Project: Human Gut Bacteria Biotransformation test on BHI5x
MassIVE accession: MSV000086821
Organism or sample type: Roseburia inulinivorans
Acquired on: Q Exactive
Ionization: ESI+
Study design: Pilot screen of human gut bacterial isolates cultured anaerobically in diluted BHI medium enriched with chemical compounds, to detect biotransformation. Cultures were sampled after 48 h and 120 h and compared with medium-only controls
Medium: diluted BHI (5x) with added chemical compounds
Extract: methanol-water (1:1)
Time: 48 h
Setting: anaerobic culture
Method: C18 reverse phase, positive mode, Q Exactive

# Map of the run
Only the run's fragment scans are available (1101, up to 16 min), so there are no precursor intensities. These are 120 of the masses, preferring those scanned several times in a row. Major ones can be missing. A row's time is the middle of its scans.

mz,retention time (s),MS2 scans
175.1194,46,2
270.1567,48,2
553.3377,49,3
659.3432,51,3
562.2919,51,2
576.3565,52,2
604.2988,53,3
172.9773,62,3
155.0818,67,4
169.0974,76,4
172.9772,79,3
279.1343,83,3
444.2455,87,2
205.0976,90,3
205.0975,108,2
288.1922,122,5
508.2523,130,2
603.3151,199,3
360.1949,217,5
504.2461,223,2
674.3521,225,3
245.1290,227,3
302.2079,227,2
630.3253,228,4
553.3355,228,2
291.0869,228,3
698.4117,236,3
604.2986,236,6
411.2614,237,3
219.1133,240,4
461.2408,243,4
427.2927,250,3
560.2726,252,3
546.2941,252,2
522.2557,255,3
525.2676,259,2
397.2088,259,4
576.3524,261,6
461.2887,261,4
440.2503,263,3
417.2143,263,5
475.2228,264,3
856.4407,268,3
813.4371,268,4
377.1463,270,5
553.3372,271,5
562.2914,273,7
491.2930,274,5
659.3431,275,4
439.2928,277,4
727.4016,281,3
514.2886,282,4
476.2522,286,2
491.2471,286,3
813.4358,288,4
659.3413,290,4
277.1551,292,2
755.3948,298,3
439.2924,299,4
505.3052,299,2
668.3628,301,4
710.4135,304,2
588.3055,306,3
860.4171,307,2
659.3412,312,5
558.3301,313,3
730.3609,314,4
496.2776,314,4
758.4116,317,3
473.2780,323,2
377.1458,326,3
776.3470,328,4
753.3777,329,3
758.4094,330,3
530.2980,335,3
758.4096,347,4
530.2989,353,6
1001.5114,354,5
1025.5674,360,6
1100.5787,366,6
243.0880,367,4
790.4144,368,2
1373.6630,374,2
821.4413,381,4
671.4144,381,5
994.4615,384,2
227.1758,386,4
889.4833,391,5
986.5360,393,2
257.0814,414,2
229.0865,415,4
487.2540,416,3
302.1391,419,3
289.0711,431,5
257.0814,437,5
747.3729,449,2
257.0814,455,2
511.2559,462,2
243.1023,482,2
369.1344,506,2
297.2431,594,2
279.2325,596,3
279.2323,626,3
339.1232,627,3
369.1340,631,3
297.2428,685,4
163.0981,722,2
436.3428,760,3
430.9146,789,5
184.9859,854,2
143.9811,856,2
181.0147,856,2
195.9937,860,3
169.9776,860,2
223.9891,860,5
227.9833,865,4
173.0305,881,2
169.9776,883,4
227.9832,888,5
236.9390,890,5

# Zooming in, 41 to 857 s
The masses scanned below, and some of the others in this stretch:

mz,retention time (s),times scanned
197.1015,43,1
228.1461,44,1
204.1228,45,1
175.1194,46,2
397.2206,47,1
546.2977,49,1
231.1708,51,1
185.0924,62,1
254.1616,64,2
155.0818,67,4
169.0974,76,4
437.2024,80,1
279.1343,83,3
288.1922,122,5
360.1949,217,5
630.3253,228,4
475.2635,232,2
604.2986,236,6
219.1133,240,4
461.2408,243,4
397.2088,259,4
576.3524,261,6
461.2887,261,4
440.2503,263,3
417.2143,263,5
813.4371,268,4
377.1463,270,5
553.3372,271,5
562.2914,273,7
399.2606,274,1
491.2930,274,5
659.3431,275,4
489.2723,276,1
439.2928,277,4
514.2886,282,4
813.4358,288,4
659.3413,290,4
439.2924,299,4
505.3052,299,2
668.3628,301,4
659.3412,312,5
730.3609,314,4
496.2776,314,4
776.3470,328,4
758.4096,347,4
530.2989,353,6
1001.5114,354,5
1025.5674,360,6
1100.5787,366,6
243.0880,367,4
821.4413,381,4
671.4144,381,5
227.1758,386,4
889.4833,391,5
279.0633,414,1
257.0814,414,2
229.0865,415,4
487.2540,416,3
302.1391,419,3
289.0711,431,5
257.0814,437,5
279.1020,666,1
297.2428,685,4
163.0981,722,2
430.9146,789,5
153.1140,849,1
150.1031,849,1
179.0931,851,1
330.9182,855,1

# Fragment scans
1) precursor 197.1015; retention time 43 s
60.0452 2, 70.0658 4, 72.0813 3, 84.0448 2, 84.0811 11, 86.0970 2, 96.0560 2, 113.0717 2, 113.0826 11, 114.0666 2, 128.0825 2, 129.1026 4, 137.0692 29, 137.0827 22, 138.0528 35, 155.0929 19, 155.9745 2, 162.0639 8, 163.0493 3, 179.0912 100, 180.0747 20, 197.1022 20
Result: C6H14N4O2, [M+Na]+: Arginine or an isomer (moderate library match). N=C(N)NCCCC(N)C(=O)O. Class: Carboxylic acids and derivatives.

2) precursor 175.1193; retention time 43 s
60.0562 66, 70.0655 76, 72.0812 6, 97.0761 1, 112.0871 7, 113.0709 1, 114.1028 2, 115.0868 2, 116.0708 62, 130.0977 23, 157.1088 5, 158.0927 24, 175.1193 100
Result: Comes out with scan 1, and together they fit one molecule, C6H14N4O2, as [M+Na]+ there and [M+H]+ here. [M+H]+ of Arginine (C6H14N4O2); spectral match. N=C(N)NCCCC(N)C(=O)O. Compound class: Organic acids and derivatives / Carboxylic acids and derivatives.

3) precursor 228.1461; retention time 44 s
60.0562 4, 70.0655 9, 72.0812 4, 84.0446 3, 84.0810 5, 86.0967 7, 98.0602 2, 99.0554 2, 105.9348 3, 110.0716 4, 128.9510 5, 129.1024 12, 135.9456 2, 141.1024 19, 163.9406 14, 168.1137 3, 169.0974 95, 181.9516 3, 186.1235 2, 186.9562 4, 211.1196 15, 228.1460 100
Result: C9H18N5O2+; most likely C9H17N5O2 as [M+H]+. No structure assigned. Estimated probability 0.92. Likely class: Carboxylic acids and derivatives.
Candidates for C9H17N5O2 [M+H]+, with the chance of each: 0.13 CC1NC(=O)C(CCCNC(=N)N)NC1=O (in silico) | 0.87 other

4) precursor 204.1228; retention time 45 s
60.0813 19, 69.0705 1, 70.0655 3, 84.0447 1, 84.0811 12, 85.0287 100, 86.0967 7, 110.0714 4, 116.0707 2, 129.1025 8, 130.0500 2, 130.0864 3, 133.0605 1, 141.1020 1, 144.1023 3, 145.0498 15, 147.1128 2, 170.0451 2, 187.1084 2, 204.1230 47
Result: Losses: C3H9N (trimethylamine) to 145.0498, C2H4O2 (acetic acid) to 144.1023. Characteristic ions: 85.0287 acylcarnitine marker, 60.0813 protonated trimethylamine. Putatively Acetylcarnitine (C9H17NO4, [M+H]+): CC(=O)OC(CC(=O)[O-])C[N+](C)(C)C Shorthand CAR 2:0. Class: Fatty Acyls.

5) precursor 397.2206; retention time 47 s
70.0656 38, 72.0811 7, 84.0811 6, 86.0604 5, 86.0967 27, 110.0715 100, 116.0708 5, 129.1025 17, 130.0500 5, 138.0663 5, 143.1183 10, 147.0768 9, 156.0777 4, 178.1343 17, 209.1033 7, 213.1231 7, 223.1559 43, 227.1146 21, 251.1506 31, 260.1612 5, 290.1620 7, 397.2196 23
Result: C17H29N6O5+; most likely C17H28N6O5 as [M+H]+. No structure assigned. Estimated probability 0.78. Likely class: Polypeptides.

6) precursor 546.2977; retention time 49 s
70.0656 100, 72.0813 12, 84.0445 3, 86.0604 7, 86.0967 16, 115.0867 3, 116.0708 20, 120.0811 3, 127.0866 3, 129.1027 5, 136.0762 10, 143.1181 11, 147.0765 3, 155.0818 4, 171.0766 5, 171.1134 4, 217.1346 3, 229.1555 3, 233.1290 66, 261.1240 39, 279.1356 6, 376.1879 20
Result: Low-mass fragments fit 143.1181 C7H15N2O+, 116.0708 C5H10NO2+, 86.0967 C5H12N+, 72.0813 C4H10N+, 70.0656 C4H8N+. Tentative formulas, best first: C32H40N3O5+ 0.13. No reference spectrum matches.

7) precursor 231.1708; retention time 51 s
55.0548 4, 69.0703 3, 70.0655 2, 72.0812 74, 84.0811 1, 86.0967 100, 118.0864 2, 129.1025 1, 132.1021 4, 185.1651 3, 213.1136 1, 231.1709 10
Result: Tentatively ValylIsoleucine, CCC(C)C(NC(=O)C(N)C(C)C)C(=O)O or a related isomer (C11H22N2O3, [M+H]+). Estimated probability 0.55. Likely class: Carboxylic acids and derivatives.

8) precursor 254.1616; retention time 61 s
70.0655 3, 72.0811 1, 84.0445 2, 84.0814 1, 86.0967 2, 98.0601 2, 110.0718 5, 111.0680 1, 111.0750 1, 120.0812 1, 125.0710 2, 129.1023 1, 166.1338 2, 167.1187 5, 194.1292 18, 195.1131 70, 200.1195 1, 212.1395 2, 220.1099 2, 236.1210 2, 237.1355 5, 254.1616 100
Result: Peaks explained: 237.1355 C11H17N4O2+, 195.1131 C10H15N2O2+, 194.1292 C10H16N3O+, 167.1187 C9H15N2O+. The ion is C11H20N5O2+. Estimated probability 1.00. Likely class: Carboxylic acids and derivatives.

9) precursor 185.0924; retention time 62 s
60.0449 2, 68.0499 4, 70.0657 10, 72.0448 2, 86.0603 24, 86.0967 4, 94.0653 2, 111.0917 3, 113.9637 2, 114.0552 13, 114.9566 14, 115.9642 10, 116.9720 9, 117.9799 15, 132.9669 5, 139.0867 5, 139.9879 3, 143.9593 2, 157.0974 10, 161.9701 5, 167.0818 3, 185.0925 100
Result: Fragment formulas: 157.0974 C7H13N2O2+, 139.0867 C7H11N2O+, 114.0552 C5H8NO2+, 86.0967 C5H12N+, 86.0603 C4H8NO+, 70.0657 C4H8N+. The ion is C8H13N2O3+. Estimated probability 0.98.

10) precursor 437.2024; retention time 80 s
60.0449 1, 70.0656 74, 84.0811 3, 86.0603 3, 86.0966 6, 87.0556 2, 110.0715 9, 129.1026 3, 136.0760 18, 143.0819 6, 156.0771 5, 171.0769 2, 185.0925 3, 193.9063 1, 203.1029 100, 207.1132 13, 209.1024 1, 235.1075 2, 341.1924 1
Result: C20H29N4O7+; most likely C20H28N4O7 as [M+H]+. No structure assigned. Estimated probability 0.99. Likely class: Polypeptides.
Candidates for C20H28N4O7 [M+H]+, with the chance of each: 0.10 CC(NC(=O)C(N)Cc1ccc(O)cc1)C(=O)N1CCCC1C(=O)NC(CO)C(=O)O (in silico) | 0.06 CC(N)C(=O)NC(Cc1ccc(O)cc1)C(=O)N1CCCC1C(=O)NC(CO)C(=O)O (in silico) | 0.84 other

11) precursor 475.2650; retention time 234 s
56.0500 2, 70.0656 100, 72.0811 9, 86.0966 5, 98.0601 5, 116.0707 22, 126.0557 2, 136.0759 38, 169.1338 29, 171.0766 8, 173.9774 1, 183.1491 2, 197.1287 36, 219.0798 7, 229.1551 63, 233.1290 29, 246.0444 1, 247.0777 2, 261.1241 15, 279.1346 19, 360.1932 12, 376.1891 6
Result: Low-mass fragments fit 169.1338 C9H17N2O+, 136.0759 C8H10NO+, 116.0707 C5H10NO2+, 72.0811 C4H10N+, 70.0656 C4H8N+. Tentative formulas, best first: C22H39N2O9+ 0.11. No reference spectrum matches.

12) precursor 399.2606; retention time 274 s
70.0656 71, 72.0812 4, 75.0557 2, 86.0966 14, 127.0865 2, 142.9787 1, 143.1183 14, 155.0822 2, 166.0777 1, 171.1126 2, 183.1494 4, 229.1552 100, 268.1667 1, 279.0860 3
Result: Tentatively CCC(C)C(NC(=O)C1CCCN1C(=O)C(NC(=O)C(C)N)C(C)C)C(=O)O or a related isomer (C19H34N4O5, [M+H]+). Estimated probability 0.52.
Candidates for C19H34N4O5 [M+H]+, with the chance of each: 0.36 CCC(C)C(NC(=O)C1CCCN1C(=O)C(NC(=O)C(C)N)C(C)C)C(=O)O | 0.03 CC(C)CC(NC(=O)C1CCCN1C(=O)C(NC(=O)C(C)N)C(C)C)C(=O)O (in silico) | 0.61 other

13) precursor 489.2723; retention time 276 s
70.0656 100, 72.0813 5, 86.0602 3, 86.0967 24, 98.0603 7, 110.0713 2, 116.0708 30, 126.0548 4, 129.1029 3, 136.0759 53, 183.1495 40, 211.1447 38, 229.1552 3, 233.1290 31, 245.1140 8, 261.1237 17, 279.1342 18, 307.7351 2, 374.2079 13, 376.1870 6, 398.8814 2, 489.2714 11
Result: Assigned product ions: 233.1290 C13H17N2O2+, 211.1447 C11H19N2O2+, 183.1495 C10H19N2O+, 136.0759 C8H10NO+, 116.0708 C5H10NO2+, 70.0656 C4H8N+. Tentatively CC(C)CC(N)C(=O)N1CCCC1C(=O)NC(Cc1ccc(O)cc1)C(=O)N1CCCC1C(=O)O or a related isomer (C25H36N4O6, [M+H]+). Estimated probability 0.51. Likely class: Polypeptides.
Candidates for C25H36N4O6 [M+H]+, with the chance of each: 0.11 CC(C)CC(N)C(=O)N1CCCC1C(=O)NC(Cc1ccc(O)cc1)C(=O)N1CCCC1C(=O)O | 0.89 other

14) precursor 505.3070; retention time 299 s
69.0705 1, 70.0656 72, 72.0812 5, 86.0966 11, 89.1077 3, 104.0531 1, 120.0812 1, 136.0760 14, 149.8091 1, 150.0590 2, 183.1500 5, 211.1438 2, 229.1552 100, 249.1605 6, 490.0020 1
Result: Formula C31H40N2O4 ([M+H]+), rings plus double bonds: 13. No structure assigned.

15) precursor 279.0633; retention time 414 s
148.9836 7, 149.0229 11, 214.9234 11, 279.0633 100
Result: The ion is C15H12NaO4+. This ion alone may not settle the call.

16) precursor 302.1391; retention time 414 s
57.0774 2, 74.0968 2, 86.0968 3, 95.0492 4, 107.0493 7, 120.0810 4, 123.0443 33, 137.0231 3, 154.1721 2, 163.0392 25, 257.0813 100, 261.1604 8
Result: Formula only (level 4): C17H19NO4, [M+H]+.

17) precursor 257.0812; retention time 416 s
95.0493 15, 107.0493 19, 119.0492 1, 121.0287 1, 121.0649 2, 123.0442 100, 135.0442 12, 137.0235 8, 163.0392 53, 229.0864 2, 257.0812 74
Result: [M+H]+ of Dihydrodaidzein (C15H12O4); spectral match. O=C1c2ccc(O)cc2OCC1c1ccc(O)cc1. Belongs to Isoflavonoids.

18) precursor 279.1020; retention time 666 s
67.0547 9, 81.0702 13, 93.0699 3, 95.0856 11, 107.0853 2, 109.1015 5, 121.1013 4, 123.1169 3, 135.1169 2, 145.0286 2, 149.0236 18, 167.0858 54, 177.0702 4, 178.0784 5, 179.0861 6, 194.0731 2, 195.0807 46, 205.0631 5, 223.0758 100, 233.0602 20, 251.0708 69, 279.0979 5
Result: The ion is C18H15O3+. Estimated probability 1.00.

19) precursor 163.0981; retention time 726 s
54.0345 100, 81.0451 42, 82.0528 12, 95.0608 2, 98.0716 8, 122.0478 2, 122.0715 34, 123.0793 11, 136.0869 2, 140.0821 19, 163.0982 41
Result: Peaks explained: 122.0715 C6H8N3+, 81.0451 C4H5N2+, 54.0345 C3H4N+. The ion is C8H11N4+. Estimated probability 1.00.

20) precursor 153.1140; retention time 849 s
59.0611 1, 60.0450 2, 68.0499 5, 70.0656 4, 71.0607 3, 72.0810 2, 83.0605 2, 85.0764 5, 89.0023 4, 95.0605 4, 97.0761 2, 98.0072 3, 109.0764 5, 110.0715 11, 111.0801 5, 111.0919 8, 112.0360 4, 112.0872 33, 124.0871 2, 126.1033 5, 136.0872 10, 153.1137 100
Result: Fragments: 136.0872 C7H10N3+, 112.0872 C5H10N3+, 110.0715 C5H8N3+. The ion is C7H13N4+. Estimated probability 1.00.

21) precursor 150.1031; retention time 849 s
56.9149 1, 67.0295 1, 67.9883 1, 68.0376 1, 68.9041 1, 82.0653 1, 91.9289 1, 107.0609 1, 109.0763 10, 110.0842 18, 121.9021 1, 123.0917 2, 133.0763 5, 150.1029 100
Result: Fragments: 133.0763 C8H9N2+, 123.0917 C7H11N2+, 109.0763 C6H9N2+, 107.0609 C6H7N2+. The ion is C8H12N3+. Estimated probability 1.00.

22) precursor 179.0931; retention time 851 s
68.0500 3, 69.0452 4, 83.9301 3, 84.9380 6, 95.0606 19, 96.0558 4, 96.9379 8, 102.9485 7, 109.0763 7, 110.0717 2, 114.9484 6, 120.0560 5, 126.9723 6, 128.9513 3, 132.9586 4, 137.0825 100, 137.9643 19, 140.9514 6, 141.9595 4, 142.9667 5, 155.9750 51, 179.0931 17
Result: Mass differences fit C2H2O to 137.0825. C8H11N4O+; most likely C8H10N4O as [M+H]+. No structure assigned. A better scan would help confirm this. Estimated probability 0.85.

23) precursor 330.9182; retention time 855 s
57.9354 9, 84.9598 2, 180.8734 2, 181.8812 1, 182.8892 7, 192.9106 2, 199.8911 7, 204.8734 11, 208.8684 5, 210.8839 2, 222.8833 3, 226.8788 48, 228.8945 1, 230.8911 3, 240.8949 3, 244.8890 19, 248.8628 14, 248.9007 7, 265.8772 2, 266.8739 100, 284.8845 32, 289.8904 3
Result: Reads as inorganic or metal-containing ion. Estimated probability 0.80.

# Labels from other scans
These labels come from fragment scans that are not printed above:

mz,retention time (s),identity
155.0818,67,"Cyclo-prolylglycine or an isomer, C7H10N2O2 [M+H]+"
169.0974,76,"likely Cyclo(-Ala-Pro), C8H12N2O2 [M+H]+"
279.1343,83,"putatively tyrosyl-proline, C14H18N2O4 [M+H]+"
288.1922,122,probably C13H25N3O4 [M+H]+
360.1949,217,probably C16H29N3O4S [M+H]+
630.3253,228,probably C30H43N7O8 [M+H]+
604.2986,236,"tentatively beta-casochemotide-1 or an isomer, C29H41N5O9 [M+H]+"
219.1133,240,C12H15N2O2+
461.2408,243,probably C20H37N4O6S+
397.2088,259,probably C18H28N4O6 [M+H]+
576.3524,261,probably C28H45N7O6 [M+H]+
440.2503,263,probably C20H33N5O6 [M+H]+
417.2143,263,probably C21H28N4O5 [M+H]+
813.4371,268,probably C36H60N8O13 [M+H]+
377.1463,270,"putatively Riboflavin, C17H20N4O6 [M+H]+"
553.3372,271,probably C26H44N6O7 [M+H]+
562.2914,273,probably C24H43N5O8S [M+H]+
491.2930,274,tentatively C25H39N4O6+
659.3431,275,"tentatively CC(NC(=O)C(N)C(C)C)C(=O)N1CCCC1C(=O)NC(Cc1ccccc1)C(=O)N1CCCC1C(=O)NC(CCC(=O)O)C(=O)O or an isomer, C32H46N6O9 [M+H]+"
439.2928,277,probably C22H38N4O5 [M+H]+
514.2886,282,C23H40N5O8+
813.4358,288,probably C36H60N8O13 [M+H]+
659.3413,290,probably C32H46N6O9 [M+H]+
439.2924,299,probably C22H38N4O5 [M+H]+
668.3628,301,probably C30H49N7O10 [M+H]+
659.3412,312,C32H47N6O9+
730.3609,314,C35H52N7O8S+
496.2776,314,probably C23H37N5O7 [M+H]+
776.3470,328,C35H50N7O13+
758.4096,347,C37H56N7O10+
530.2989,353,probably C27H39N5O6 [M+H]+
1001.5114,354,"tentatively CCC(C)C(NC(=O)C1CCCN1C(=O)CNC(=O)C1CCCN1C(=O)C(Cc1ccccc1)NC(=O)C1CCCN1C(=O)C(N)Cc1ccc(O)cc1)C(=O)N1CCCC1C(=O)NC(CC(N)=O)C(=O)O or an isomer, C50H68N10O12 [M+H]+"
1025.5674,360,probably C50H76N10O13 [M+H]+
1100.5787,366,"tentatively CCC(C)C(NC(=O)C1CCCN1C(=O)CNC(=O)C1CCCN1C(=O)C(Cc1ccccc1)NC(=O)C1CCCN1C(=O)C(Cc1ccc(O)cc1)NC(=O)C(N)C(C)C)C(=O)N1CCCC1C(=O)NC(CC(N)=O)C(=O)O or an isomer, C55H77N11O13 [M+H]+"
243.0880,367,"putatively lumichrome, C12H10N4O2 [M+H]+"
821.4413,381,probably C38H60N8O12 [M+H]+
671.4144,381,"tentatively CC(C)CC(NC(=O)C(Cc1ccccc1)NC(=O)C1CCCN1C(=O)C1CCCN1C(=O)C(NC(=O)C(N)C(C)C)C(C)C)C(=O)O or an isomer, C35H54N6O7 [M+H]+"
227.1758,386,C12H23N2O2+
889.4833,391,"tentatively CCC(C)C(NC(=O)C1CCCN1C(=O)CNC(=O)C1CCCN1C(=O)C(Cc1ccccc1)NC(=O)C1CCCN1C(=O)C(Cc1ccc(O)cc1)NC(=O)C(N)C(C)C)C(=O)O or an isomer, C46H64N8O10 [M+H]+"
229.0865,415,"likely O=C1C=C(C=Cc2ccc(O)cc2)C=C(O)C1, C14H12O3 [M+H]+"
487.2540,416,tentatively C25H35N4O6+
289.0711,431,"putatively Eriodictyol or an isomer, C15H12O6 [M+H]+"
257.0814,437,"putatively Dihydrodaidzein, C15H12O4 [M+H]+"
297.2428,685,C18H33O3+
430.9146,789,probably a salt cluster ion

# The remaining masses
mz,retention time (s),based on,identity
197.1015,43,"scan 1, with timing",probably [M+Na]+ of the molecule that gives 175.1194 (putatively Arginine)
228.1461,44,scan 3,probably C9H17N5O2 [M+H]+
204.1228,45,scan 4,"putatively Acetylcarnitine, C9H17NO4 [M+H]+"
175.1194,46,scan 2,"putatively Arginine, C6H14N4O2 [M+H]+"
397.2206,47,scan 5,probably C17H28N6O5 [M+H]+
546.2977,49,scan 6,unassigned
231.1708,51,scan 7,"tentatively ValylIsoleucine or an isomer, C11H22N2O3 [M+H]+"
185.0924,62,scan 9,C8H13N2O3+
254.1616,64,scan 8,C11H20N5O2+
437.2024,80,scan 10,probably C20H28N4O7 [M+H]+
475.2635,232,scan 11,unassigned
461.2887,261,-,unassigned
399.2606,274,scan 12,"tentatively CCC(C)C(NC(=O)C1CCCN1C(=O)C(NC(=O)C(C)N)C(C)C)C(=O)O or an isomer, C19H34N4O5 [M+H]+"
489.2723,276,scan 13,"tentatively CC(C)CC(N)C(=O)N1CCCC1C(=O)NC(Cc1ccc(O)cc1)C(=O)N1CCCC1C(=O)O or an isomer, C25H36N4O6 [M+H]+"
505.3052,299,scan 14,probably C31H40N2O4 [M+H]+
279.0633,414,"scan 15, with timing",probably [M+Na]+ of the molecule that gives 257.0814 (putatively Dihydrodaidzein)
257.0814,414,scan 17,"putatively Dihydrodaidzein, C15H12O4 [M+H]+"
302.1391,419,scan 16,probably C17H19NO4 [M+H]+
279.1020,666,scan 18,C18H15O3+
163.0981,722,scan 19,C8H11N4+
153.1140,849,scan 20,C7H13N4+
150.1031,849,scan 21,C8H12N3+
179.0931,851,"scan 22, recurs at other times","probably C8H10N4O [M+H]+ (perhaps background, or a peak's tail)"
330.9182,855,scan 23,probably an inorganic or metal-containing ion

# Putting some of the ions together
- At 46 s, 2 masses probably come from one molecule, putatively Arginine (C6H14N4O2): 175.1194 [M+H]+ and 197.1015 [M+Na]+.
- At 414 s, 2 masses probably come from one molecule, putatively Dihydrodaidzein (C15H12O4): 257.0814 [M+H]+ and 279.0633 [M+Na]+.